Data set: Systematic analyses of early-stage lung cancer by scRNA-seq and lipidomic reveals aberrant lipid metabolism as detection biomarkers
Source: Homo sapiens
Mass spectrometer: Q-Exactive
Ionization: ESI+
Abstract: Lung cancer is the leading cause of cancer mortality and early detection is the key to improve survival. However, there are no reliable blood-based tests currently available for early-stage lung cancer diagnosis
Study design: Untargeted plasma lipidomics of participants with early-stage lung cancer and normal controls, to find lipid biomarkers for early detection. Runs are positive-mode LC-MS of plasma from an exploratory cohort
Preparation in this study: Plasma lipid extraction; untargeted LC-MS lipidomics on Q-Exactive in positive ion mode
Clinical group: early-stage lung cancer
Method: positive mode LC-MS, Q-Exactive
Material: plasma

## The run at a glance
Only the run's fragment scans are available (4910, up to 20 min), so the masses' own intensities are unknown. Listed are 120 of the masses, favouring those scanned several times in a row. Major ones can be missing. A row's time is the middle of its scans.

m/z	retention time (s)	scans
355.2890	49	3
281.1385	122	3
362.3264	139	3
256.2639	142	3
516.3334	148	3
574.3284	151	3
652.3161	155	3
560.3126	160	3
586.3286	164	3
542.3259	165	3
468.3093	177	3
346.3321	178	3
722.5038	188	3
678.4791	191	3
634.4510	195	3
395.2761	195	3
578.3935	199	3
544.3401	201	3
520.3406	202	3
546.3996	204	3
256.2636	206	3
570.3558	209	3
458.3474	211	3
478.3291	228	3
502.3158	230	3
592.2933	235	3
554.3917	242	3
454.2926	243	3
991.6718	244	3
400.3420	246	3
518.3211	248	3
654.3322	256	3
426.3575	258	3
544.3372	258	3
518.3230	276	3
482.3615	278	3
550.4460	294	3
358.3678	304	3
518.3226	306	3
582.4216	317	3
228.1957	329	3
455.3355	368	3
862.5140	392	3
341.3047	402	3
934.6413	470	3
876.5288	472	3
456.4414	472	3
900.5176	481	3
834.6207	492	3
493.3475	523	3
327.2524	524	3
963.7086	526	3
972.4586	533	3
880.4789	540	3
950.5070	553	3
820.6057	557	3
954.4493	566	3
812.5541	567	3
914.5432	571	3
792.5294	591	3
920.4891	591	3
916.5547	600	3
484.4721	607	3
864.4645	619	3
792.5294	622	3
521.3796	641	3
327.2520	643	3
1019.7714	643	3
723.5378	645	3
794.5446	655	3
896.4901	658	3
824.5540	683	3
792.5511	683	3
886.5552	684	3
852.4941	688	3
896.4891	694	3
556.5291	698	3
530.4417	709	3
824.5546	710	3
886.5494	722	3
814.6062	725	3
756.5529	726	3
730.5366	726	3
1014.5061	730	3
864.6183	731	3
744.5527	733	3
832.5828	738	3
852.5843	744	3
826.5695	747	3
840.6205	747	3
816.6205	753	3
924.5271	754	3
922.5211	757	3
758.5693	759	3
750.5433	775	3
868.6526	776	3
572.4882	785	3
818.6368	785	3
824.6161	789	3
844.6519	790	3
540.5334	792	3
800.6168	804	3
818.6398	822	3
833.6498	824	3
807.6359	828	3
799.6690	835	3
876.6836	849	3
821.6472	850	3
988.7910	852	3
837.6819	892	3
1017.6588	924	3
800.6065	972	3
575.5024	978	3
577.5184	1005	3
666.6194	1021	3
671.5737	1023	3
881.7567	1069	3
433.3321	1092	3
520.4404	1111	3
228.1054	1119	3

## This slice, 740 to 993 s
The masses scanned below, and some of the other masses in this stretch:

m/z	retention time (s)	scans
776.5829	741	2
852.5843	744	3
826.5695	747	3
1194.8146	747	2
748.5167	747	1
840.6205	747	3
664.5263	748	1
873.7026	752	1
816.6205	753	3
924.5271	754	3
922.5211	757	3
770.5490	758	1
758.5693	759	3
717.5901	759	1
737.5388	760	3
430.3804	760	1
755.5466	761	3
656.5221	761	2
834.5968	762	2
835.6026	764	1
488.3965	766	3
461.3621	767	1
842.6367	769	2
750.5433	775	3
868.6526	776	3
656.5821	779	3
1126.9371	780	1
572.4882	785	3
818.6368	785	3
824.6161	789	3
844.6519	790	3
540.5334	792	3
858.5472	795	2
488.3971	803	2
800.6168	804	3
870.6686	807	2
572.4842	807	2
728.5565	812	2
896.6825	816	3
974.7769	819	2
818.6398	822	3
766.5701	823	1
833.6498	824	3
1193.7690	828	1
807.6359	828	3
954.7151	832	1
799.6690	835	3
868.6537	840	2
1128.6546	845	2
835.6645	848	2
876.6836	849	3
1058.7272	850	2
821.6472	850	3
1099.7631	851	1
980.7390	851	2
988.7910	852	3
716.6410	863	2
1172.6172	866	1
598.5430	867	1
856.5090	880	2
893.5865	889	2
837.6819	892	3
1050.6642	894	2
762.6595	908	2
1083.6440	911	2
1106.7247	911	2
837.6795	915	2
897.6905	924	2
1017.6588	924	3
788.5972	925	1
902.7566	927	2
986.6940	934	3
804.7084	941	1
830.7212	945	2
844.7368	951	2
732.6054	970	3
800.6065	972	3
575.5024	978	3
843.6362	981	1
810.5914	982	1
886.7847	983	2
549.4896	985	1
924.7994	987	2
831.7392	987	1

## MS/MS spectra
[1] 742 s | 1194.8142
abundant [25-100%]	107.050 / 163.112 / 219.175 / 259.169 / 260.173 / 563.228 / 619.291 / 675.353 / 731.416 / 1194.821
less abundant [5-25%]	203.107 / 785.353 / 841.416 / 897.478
Likely Antioxidant 1010, CC(C)(C)c1cc(CCC(=O)OCC(COC(=O)CCc2cc(C(C)(C)C)c(O)c(C(C)(C)C)c2)(COC(=O)CCc2cc(C(C)(C)C)c(O)c(C(C)(C)C)c2)COC(=O)CCc2cc(C(C)(C)C)c(O)c(C(C)(C)C)c2)cc(C(C)(C)C)c1O (C73H108O12, [M+NH4]+). This ion alone may not settle the call. Confidence 0.87.
Annotated peaks:
  107.050: C7H7O+ hydroxybenzyl
  163.112: C11H15O+
  203.107: C13H15O2+
  219.175: C15H23O+ from *Cc1cc(C(C)(C)C)c(O)c(C(C)(C)C)c1
  259.169: C17H23O2+
  675.353: C40H51O9+
  731.416: C44H59O9+
  785.353: C45H53O12+
  841.416: C49H61O12+
  897.478: C53H69O12+
  1194.821: precursor

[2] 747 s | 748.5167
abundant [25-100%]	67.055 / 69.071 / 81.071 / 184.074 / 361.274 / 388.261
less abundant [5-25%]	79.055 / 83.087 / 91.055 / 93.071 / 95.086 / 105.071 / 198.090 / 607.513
Ion formula probably C39H75NO10P+.
Annotated peaks:
  67.055: C5H7+
  69.071: C5H9+
  79.055: C6H7+
  81.071: C6H9+
  83.087: C6H11+
  91.055: C7H7+
  93.071: C7H9+
  95.086: C7H11+
  105.071: C8H9+
  184.074: C5H15NO4P+
  198.090: C6H17NO4P+
  361.274: C23H37O3+
  388.261: C20H39NO4P+

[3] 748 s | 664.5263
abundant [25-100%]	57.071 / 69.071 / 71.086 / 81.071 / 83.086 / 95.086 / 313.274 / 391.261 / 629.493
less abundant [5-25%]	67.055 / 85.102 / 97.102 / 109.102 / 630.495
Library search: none. Ranked ion formulas (unconfirmed): C38H70N3O6+ 0.12. Neutral losses: H2O + NH3 to 629.493. Low-mass fragments fit 109.102 C8H13+, 97.102 C7H13+, 95.086 C7H11+, 85.102 C6H13+, 83.086 C6H11+, 81.071 C6H9+, 71.086 C5H11+, 69.071 C5H9+, 67.055 C5H7+, 57.071 C4H9+.

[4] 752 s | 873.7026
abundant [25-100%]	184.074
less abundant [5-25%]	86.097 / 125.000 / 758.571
Ion C49H98N2O8P+, likely [M+NH4]+ of C49H94NO8P; structure open. Confidence 0.72.
Annotated peaks:
  86.097: C5H12N+
  184.074: C5H15NO4P+
  758.571: C42H81NO8P+

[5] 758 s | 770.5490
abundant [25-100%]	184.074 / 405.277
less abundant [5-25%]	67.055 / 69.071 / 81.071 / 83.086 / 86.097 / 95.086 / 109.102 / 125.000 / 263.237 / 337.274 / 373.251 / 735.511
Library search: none. Formula: undetermined. Low-mass fragments fit 109.102 C8H13+, 95.086 C7H11+, 86.097 C5H12N+, 83.086 C6H11+, 81.071 C6H9+, 69.071 C5H9+, 67.055 C5H7+.

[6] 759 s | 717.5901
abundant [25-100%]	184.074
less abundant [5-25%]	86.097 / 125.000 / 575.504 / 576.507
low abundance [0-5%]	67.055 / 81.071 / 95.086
Lipid: SM 35:1;O2 (C40H81N2O6P, [M+H]+).
Annotated peaks:
  67.055: C5H7+
  81.071: C6H9+
  86.097: C5H12N+
  95.086: C7H11+
  184.074: C5H15NO4P+

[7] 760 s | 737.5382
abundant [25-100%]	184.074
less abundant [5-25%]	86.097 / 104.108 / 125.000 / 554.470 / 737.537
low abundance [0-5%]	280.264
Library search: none. Formula: undetermined. Low-mass fragments fit 104.108 C5H14NO+, 86.097 C5H12N+.

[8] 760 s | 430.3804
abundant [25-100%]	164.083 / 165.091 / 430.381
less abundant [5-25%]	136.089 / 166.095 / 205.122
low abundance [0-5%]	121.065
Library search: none. Ranked ion formulas (unconfirmed): C27H48N3O+ 0.54. Top candidate: [M+H]+ of C27H47N3O. Assuming C27H48N3O+: peaks explained: 164.083 C8H10N3O+, 136.089 C7H10N3+, 121.065 C8H9O+.

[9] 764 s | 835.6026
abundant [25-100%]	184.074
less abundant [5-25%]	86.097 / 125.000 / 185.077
Probably PC 40:6, C48H84NO8P, as [M+H]+. What was isolated is the M+1 isotope of that ion. Confidence 0.87.

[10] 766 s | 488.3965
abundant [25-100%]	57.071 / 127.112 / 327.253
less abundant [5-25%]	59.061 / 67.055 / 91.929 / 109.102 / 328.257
Ion formula probably C27H54NO6+.
Annotated peaks:
  57.071: C4H9+
  67.055: C5H7+
  109.102: C8H13+
  127.112: C8H15O+
  327.253: C19H35O4+

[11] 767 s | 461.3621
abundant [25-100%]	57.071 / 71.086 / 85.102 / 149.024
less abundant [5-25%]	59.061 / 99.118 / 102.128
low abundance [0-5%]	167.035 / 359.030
[M+H]+ of C29H48O4; a weak lead is CC(C)CCCCCCCCOC(=O)c1ccccc1C(=O)OCCCCCCCC(C)C or something close to it. Confidence 0.51. Class: Benzene and substituted derivatives.
Annotated peaks:
  57.071: C4H9+
  71.086: C5H11+
  85.102: C6H13+
  99.118: C7H15+
  149.024: C8H5O3+
  167.035: C8H7O4+
Possible structures for C29H48O4 [M+H]+ (probability):
  0.11 CC(C)CCCCCCCCOC(=O)c1ccccc1C(=O)OCCCCCCCC(C)C
  0.08 1-O-decyl 2-O-undecyl benzene-1,2-dicarboxylate, CCCCCCCCCCCOC(=O)c1ccccc1C(=O)OCCCCCCCCCC
  0.05 CC(C)CCCCCCCCCCOC(=O)c1ccccc1C(=O)OCCCCCC(C)C
  0.04 1-O-decyl 2-O-(9-methyldecyl) benzene-1,2-dicarboxylate, CCCCCCCCCCOC(=O)c1ccccc1C(=O)OCCCCCCCCC(C)C
  0.03 2-O-(8-methylnonyl) 1-O-undecyl benzene-1,2-dicarboxylate, CCCCCCCCCCCOC(=O)c1ccccc1C(=O)OCCCCCCCC(C)C
  0.69 none of these

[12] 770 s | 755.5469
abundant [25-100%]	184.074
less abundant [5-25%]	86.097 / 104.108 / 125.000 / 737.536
Comes out with scan 6, and the two masses fit one molecule, C40H81N2O6P, as [M+H]+ there and [M+K]+ here. Going by this scan only: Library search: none. Formula: undetermined. Neutral losses: H2O to 737.536. Low-mass fragments fit 104.108 C5H14NO+, 86.097 C5H12N+.

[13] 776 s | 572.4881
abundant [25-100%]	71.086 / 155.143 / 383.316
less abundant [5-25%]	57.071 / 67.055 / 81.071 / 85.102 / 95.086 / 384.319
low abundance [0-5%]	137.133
[M+NH4]+ of TG 30:0, C33H62O6 (rule-based lipid annotation).
Annotated peaks:
  57.071: C4H9+
  67.055: C5H7+
  71.086: C5H11+
  81.071: C6H9+
  85.102: C6H13+
  95.086: C7H11+
  137.133: C10H17+
  155.143: C10H19O+
  383.316: C23H43O4+

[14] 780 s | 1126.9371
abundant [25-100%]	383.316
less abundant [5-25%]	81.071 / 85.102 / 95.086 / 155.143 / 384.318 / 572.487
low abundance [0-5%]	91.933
Comes out with scan 13, and together they fit one molecule, C33H62O6, as [M+NH4]+ there and [2M+NH4]+ here. So this ion is probably C66H128NO12+.
Annotated peaks:
  81.071: C6H9+
  85.102: C6H13+
  95.086: C7H11+
  155.143: C10H19O+
  383.316: C23H43O4+

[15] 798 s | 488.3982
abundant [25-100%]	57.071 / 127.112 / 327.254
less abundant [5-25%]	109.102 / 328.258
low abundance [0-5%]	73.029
Ion formula probably C27H54NO6+.
Annotated peaks:
  57.071: C4H9+
  73.029: C3H5O2+
  109.102: C8H13+
  127.112: C8H15O+
  327.254: C19H35O4+

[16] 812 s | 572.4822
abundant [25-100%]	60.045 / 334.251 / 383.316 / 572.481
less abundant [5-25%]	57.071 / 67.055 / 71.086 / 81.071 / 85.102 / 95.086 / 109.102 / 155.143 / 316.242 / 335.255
Ion formula probably C35H67KNO2+. This ion alone may not settle the call. Confidence 0.65.
Annotated peaks:
  57.071: C4H9+
  60.045: C2H6NO+
  67.055: C5H7+
  71.086: C5H11+
  81.071: C6H9+
  85.102: C6H13+
  95.086: C7H11+
  109.102: C8H13+
  155.143: C10H19O+
  316.242: C19H35KN+
  334.251: C19H37KNO+
  572.481: precursor

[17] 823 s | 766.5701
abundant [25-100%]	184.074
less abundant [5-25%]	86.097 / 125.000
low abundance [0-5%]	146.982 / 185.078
Ion formula probably C44H81NO7P+. Confidence 0.79. Class: Glycerophospholipids.
Annotated peaks:
  86.097: C5H12N+
  125.000: C2H6O4P+
  184.074: C5H15NO4P+

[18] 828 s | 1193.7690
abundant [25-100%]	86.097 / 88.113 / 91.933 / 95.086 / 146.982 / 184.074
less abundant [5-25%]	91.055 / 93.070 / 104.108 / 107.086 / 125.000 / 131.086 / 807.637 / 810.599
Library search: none. Formula: undetermined. Low-mass fragments fit 131.086 C10H11+, 104.108 C5H14NO+, 95.086 C7H11+, 93.070 C7H9+, 91.055 C7H7+, 88.113 C5H14N+, 86.097 C5H12N+.

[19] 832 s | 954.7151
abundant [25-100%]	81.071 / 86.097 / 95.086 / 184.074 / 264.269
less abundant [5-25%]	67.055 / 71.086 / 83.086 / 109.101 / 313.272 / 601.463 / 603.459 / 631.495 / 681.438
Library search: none. Formula: undetermined. Low-mass fragments fit 109.101 C8H13+, 95.086 C7H11+, 86.097 C5H12N+, 83.086 C6H11+, 81.071 C6H9+, 71.086 C5H11+, 67.055 C5H7+.

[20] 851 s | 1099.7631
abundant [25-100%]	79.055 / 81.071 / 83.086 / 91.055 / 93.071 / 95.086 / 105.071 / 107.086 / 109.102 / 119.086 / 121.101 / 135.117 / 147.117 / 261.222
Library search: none. Formula: undetermined. Low-mass fragments fit 121.101 C9H13+, 119.086 C9H11+, 109.102 C8H13+, 107.086 C8H11+, 105.071 C8H9+, 95.086 C7H11+, 93.071 C7H9+, 91.055 C7H7+, 83.086 C6H11+, 81.071 C6H9+, 79.055 C6H7+.

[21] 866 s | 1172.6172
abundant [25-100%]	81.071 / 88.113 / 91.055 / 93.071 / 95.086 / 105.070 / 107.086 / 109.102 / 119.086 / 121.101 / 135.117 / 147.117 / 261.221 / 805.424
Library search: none. Formula: undetermined. Low-mass fragments fit 147.117 C11H15+, 121.101 C9H13+, 119.086 C9H11+, 109.102 C8H13+, 107.086 C8H11+, 105.070 C8H9+, 95.086 C7H11+, 93.071 C7H9+, 91.055 C7H7+, 88.113 C5H14N+, 81.071 C6H9+.

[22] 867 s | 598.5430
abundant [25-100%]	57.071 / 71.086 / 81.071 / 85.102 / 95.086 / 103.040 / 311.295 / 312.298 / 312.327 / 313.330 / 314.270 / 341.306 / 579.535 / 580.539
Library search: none. Formula: undetermined. Neutral losses: H2O to 580.539. Low-mass fragments fit 103.040 C4H7O3+, 95.086 C7H11+, 85.102 C6H13+, 81.071 C6H9+, 71.086 C5H11+, 57.071 C4H9+.

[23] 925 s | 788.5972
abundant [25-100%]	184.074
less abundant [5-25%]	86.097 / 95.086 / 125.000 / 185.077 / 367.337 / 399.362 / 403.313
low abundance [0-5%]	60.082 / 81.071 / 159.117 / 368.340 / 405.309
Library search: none. Formula: undetermined. Low-mass fragments fit 95.086 C7H11+, 86.097 C5H12N+.

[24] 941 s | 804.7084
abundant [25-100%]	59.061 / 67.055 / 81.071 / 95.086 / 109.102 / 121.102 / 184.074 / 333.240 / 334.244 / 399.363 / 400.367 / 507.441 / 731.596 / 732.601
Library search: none. Formula: undetermined. Low-mass fragments fit 121.102 C9H13+, 109.102 C8H13+, 95.086 C7H11+, 81.071 C6H9+, 67.055 C5H7+, 59.061 C2H7N2+.

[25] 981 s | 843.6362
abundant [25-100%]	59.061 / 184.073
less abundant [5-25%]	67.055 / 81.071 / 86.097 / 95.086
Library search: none. Formula: undetermined. Low-mass fragments fit 95.086 C7H11+, 86.097 C5H12N+, 81.071 C6H9+, 67.055 C5H7+, 59.061 C2H7N2+.

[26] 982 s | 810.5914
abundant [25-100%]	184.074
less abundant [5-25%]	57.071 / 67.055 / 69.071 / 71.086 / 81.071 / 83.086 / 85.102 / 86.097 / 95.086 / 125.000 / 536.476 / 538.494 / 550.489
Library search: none. Formula: undetermined. Low-mass fragments fit 95.086 C7H11+, 86.097 C5H12N+, 85.102 C6H13+, 83.086 C6H11+, 81.071 C6H9+, 71.086 C5H11+, 69.071 C5H9+, 67.055 C5H7+, 57.071 C4H9+.

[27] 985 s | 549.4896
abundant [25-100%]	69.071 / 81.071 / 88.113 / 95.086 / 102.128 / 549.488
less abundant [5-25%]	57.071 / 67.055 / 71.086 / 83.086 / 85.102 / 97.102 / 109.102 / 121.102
Composition C35H65O4+; not identified further. Confidence 0.95. Class: Glycerolipids. This scan alone may not settle the call.
Annotated peaks:
  57.071: C4H9+
  67.055: C5H7+
  69.071: C5H9+
  71.086: C5H11+
  81.071: C6H9+
  83.086: C6H11+
  85.102: C6H13+
  95.086: C7H11+
  97.102: C7H13+
  109.102: C8H13+
  121.102: C9H13+
  549.488: precursor

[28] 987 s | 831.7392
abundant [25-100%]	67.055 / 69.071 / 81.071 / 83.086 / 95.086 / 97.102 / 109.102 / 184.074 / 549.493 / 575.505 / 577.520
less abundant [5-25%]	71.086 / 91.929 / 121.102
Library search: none. Formula: undetermined. Low-mass fragments fit 121.102 C9H13+, 109.102 C8H13+, 97.102 C7H13+, 95.086 C7H11+, 83.086 C6H11+, 81.071 C6H9+, 71.086 C5H11+, 69.071 C5H9+, 67.055 C5H7+.

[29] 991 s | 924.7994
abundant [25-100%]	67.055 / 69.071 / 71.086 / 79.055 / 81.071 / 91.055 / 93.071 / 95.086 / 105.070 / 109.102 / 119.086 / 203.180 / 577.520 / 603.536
Composition C59H106NO6+; not identified further. Confidence 1.00. Class: Glycerolipids.
Annotated peaks:
  67.055: C5H7+
  69.071: C5H9+
  71.086: C5H11+
  79.055: C6H7+
  81.071: C6H9+
  91.055: C7H7+
  93.071: C7H9+
  95.086: C7H11+
  105.070: C8H9+
  109.102: C8H13+
  119.086: C9H11+
  203.180: C15H23+
  577.520: C37H69O4+
  603.536: C39H71O4+

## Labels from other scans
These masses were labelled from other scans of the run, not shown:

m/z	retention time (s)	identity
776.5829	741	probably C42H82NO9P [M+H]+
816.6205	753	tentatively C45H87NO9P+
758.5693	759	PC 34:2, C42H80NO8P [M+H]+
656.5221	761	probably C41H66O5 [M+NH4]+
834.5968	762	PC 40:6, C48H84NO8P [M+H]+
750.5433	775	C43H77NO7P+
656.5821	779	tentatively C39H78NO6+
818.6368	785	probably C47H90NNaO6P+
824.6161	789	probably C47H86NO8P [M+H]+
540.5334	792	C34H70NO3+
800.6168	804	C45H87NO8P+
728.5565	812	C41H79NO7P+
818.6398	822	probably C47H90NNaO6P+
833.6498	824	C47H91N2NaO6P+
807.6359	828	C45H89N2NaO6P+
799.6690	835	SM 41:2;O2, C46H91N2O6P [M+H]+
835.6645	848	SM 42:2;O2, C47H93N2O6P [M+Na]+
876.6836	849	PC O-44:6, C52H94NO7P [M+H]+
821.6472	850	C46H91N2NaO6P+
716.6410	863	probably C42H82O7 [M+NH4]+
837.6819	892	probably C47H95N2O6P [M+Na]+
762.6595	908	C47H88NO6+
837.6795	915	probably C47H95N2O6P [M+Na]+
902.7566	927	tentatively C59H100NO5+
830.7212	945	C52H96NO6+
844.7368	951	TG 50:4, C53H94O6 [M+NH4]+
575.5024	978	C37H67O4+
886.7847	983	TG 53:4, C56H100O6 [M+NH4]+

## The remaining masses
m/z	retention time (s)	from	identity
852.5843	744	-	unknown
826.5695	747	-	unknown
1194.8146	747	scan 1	likely Antioxidant 1010, C73H108O12 [M+NH4]+, usually a lab contaminant
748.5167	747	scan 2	tentatively C39H75NO10P+
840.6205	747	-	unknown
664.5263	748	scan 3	unknown
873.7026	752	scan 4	probably C49H94NO8P [M+NH4]+
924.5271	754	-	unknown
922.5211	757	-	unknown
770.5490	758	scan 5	unknown
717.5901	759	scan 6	SM 35:1;O2, C40H81N2O6P [M+H]+
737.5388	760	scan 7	unknown
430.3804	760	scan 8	unknown
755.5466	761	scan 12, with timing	probably [M+K]+ of the molecule that gives 717.5901 (SM 35:1;O2)
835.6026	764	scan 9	perhaps an isotope peak of C48H85NO8P+
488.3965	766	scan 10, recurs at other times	tentatively C27H54NO6+ (perhaps background, or a peak's tail)
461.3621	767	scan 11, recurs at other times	tentatively CC(C)CCCCCCCCOC(=O)c1ccccc1C(=O)OCCCCCCCC(C)C or an isomer, C29H48O4 [M+H]+, usually a lab contaminant (perhaps background, or a peak's tail)
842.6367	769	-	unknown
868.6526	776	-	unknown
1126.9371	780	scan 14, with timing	probably [2M+NH4]+ of the molecule that gives 572.4882 (TG 30:0)
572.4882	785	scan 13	TG 30:0, C33H62O6 [M+NH4]+
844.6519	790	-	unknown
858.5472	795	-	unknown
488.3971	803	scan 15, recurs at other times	tentatively C27H54NO6+ (perhaps background, or a peak's tail)
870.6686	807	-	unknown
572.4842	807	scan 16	tentatively C35H67KNO2+
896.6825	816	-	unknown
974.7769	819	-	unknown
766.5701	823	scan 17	tentatively C44H81NO7P+
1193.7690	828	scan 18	unknown
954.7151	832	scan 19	unknown
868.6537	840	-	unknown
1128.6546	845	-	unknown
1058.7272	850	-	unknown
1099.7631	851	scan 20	unknown
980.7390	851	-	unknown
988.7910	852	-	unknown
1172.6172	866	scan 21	unknown
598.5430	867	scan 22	unknown
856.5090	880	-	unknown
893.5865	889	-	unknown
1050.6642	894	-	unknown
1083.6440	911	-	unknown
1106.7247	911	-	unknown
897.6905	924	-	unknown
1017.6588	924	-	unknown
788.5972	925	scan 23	unknown
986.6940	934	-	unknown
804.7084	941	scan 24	unknown
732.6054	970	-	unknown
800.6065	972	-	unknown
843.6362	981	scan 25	unknown
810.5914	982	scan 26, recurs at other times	unknown (perhaps background, or a peak's tail)
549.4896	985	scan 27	probably C35H65O4+
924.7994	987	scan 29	C59H106NO6+
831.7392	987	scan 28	unknown

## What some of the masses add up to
- At 759 s, 2 masses probably come from one molecule, SM 35:1;O2 (C40H81N2O6P): 717.5901 [M+H]+ and 755.5466 [M+K]+.
- At 785 s, 2 masses probably come from one molecule, TG 30:0 (C33H62O6): 572.4882 [M+NH4]+ and 1126.9371 [2M+NH4]+.